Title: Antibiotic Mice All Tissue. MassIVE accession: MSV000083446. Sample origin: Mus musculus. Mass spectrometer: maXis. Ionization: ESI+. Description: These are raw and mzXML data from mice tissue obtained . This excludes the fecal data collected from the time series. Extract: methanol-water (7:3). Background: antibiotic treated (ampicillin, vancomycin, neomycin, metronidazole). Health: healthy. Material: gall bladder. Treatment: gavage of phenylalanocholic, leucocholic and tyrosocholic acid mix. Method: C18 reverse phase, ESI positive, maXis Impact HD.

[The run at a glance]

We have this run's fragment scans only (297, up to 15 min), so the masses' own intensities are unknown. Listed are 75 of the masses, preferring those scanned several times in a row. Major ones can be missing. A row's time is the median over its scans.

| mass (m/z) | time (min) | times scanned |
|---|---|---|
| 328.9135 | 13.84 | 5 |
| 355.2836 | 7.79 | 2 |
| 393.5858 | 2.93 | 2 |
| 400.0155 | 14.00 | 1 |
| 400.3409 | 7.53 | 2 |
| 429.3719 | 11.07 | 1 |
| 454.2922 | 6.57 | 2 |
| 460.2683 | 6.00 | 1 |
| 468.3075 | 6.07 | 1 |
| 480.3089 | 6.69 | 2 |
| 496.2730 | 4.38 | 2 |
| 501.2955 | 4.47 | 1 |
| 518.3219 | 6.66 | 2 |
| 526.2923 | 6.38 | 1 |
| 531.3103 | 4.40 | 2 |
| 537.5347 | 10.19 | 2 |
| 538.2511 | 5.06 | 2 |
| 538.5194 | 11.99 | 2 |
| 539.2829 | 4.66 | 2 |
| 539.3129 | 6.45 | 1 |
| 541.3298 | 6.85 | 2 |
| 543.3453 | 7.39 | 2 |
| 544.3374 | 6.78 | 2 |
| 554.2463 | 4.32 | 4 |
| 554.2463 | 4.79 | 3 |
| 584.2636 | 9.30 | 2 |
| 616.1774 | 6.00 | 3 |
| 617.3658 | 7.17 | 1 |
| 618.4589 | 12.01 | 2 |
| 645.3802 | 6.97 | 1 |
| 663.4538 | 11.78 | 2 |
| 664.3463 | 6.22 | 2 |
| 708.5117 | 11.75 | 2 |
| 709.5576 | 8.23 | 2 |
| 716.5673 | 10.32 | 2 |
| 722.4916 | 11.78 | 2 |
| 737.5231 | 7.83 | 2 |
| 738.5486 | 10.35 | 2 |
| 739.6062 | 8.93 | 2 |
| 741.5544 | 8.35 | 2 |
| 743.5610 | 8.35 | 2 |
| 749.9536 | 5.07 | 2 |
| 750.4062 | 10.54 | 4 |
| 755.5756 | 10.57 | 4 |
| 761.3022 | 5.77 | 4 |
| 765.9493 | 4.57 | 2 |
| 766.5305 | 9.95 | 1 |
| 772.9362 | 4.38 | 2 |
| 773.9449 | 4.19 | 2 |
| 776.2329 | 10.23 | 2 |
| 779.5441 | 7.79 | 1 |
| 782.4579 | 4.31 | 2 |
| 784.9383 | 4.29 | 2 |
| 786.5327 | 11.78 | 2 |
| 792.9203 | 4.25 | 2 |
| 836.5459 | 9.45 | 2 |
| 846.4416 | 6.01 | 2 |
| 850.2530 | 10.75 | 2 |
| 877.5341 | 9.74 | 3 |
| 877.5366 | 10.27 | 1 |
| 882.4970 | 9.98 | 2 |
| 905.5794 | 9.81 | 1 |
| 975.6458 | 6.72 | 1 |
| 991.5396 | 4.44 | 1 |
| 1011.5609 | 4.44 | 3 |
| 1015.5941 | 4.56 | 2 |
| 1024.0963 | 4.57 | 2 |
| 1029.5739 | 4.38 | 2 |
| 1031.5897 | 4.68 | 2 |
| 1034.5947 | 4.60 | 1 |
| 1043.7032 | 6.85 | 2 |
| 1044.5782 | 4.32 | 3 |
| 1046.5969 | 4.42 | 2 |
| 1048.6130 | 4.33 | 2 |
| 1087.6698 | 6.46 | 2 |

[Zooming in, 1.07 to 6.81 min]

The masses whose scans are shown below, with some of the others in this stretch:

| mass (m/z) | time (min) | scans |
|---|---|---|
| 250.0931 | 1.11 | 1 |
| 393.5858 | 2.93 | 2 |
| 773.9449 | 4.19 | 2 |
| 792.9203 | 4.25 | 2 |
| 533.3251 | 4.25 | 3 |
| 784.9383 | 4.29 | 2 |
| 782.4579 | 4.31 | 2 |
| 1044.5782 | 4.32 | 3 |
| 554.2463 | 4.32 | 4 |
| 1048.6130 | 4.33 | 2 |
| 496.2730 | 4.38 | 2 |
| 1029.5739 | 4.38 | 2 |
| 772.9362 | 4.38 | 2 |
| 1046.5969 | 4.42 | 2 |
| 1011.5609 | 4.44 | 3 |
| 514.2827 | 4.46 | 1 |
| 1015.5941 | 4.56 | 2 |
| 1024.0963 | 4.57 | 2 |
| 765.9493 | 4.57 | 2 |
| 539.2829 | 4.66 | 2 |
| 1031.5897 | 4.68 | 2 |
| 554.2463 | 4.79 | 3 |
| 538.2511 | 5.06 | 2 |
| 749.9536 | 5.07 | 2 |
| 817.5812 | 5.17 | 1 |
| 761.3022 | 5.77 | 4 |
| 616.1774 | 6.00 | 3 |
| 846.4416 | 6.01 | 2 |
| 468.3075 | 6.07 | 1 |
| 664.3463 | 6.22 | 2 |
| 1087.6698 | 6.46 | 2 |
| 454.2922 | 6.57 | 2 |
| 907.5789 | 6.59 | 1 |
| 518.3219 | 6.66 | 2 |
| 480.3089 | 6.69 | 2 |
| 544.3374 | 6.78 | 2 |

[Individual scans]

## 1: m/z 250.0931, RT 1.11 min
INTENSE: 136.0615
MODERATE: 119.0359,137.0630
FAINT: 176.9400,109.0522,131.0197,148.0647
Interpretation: Tentative composition C10H12N5O3+. A better scan would help confirm this.

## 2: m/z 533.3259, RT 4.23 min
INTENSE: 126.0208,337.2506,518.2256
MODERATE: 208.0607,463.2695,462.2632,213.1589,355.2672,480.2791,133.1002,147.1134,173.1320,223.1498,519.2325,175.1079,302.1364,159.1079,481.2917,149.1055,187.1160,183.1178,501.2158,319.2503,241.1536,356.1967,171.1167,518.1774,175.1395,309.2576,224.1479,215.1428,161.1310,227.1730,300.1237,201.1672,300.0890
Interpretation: Assigned product ions: 463.2695 C23H43O7S+, 462.2632 C26H40NO4S+, 208.0607 C10H10NO4+, 126.0208 C2H8NO3S+. [M+NH4]+ of C26H45NO7S; a weak lead is Taurocholic acid, CC(CCC(=O)NCCS(=O)(=O)O)C1CCC2C3C(O)CC4CC(O)CCC4(C)C3CC(O)C12C or something close to it.

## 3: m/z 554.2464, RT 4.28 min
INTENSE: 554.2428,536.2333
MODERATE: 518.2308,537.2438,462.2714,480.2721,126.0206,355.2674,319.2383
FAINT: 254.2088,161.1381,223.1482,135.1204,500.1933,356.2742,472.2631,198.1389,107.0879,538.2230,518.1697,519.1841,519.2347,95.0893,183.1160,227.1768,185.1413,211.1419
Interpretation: Mass differences fit H2O to 536.2333. Low-mass fragments fit 161.1381 C6H17N4O+.

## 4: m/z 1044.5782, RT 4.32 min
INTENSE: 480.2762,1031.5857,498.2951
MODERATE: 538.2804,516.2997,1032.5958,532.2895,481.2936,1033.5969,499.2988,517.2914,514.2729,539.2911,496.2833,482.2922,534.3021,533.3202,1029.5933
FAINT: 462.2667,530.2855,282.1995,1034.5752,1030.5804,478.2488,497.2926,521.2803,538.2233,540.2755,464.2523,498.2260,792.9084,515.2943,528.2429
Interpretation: Tentative composition C52H90N3O14S2+. Another ion of the same compound would help confirm this.

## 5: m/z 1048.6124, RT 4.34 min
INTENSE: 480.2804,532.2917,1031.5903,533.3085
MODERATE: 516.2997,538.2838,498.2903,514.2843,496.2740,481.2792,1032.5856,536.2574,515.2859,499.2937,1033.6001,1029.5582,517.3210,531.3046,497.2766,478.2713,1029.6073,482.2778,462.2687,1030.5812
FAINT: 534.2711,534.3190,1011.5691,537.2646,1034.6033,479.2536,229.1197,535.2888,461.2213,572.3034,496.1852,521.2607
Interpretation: Tentative composition C52H94N3O14S2+. Another ion of the same compound would help confirm this.

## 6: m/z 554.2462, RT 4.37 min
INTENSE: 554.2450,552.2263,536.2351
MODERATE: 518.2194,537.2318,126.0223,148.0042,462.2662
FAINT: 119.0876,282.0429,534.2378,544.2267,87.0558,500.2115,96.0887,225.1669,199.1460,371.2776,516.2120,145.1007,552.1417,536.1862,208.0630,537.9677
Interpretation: Mass differences fit H2O to 536.2351, HF to 534.2378, 3 H2O to 500.2115. Low-mass fragments fit 145.1007 C11H13+, 87.0558 C3H7N2O+.

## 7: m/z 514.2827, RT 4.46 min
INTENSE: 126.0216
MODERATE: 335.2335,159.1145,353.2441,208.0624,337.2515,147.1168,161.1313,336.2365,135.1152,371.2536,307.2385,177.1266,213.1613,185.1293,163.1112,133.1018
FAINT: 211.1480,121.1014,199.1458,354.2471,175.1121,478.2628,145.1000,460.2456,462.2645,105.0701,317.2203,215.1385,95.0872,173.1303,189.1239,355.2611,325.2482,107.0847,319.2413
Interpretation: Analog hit: taurohyocholic acid | CC(CCC(=O)NCCS(=O)(=O)O)C1CCC2C3C(O)C(O)C4CC(O)CCC4(C)C3CCC12C | [M+H-H2O]+ | delta +15.9949 | +O. Ion formula C26H44NO7S+. The link is tentative.

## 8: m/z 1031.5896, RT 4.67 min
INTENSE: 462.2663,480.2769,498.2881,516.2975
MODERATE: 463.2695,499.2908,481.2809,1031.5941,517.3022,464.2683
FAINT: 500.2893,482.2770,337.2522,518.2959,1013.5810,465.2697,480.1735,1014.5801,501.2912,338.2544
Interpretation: Ion formula C52H91N2O14S2+; adduct and structure open.

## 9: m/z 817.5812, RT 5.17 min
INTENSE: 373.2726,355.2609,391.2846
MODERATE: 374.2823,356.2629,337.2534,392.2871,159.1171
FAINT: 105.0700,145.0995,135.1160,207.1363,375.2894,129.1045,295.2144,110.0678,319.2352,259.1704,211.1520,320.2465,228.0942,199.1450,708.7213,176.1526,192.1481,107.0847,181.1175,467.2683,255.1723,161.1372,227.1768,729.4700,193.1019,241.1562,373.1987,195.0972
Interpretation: Ion formula C48H81O10+; adduct and structure open. Likely class: Steroids and steroid derivatives.

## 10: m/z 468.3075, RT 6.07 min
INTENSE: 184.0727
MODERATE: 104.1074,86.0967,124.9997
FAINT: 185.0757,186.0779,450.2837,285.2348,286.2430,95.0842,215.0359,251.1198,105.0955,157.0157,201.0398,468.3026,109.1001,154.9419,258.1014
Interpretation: LPC 14:0, C22H46NO7P, [M+H]+; lysophosphatidylcholine by its class-specific fragments. The spectrum gives chain length, not branching or attachment site.

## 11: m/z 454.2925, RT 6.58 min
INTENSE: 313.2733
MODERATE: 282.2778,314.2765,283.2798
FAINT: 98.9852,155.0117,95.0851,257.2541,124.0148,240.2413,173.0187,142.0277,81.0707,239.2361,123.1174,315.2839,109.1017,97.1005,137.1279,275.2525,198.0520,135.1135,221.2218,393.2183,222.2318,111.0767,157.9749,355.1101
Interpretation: Fragments are those of a lysophosphatidylethanolamine. Mass fits LPE 16:0, C21H44NO7P, as [M+H]+.

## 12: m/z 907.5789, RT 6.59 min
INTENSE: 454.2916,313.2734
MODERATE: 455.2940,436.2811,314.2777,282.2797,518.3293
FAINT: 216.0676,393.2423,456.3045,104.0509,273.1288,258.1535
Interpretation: Elutes with scan 11, and the two masses fit one molecule, C21H44NO7P, as [M+H]+ there and [2M+H]+ here. That would make the ion C42H89N2O14P2+.

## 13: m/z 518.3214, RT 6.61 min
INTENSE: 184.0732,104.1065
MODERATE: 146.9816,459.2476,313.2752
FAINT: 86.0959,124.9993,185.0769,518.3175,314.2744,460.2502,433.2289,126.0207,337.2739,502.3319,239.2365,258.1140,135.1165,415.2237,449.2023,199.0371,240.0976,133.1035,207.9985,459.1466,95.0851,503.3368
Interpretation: Ion formula C24H50NNaO7P+; adduct and structure open.

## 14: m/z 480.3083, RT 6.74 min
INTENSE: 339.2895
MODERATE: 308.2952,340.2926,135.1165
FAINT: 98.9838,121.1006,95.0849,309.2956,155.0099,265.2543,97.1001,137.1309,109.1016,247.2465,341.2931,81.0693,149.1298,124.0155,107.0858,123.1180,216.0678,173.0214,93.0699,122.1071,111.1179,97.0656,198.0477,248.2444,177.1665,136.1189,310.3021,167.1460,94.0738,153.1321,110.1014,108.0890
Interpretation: lysophosphatidylethanolamine; LPE 18:1; C23H46NO7P; [M+H]+.

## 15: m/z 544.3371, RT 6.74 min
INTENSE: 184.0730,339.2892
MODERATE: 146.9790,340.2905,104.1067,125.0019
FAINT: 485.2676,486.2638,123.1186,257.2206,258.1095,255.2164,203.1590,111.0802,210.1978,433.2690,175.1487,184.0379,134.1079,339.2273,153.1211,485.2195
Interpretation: Ion formula C26H52NNaO7P+; adduct and structure open.

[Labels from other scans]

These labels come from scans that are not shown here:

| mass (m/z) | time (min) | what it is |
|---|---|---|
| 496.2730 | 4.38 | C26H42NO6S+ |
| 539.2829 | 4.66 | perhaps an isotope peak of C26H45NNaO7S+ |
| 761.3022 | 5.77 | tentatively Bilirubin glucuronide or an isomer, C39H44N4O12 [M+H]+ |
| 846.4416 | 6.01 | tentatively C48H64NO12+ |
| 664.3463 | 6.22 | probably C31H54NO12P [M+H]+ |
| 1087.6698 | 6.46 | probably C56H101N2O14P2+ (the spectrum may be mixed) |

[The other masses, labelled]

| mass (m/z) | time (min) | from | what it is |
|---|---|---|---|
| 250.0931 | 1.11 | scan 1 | tentatively C10H12N5O3+ |
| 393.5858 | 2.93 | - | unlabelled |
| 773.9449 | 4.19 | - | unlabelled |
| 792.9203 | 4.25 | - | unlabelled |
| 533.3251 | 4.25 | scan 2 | tentatively Taurocholic acid or an isomer, C26H45NO7S [M+NH4]+ |
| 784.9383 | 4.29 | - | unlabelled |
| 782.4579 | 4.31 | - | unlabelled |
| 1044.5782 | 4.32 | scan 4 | tentatively C52H90N3O14S2+ |
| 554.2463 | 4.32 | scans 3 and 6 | unlabelled |
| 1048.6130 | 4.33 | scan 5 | tentatively C52H94N3O14S2+ |
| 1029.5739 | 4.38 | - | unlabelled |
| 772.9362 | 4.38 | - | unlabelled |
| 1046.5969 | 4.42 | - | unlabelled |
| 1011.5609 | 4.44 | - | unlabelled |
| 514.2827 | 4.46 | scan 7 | C26H44NO7S+ |
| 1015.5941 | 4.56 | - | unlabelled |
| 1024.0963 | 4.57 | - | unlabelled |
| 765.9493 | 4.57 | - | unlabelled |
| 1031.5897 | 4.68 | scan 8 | C52H91N2O14S2+ |
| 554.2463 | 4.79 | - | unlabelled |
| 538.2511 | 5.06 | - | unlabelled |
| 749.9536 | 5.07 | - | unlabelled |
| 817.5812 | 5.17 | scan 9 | C48H81O10+ |
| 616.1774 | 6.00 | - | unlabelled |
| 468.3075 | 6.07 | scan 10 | LPC 14:0, C22H46NO7P [M+H]+ |
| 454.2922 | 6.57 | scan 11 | LPE 16:0, C21H44NO7P [M+H]+ |
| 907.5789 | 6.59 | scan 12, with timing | probably [2M+H]+ of the molecule that gives 454.2922 (LPE 16:0) |
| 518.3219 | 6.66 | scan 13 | C24H50NNaO7P+ |
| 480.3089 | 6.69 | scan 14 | LPE 18:1, C23H46NO7P [M+H]+ |
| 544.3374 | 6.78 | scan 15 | C26H52NNaO7P+ |

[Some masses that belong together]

- At 6.57 min, 2 masses probably come from one molecule, LPE 16:0 (C21H44NO7P): 454.2922 [M+H]+ and 907.5789 [2M+H]+.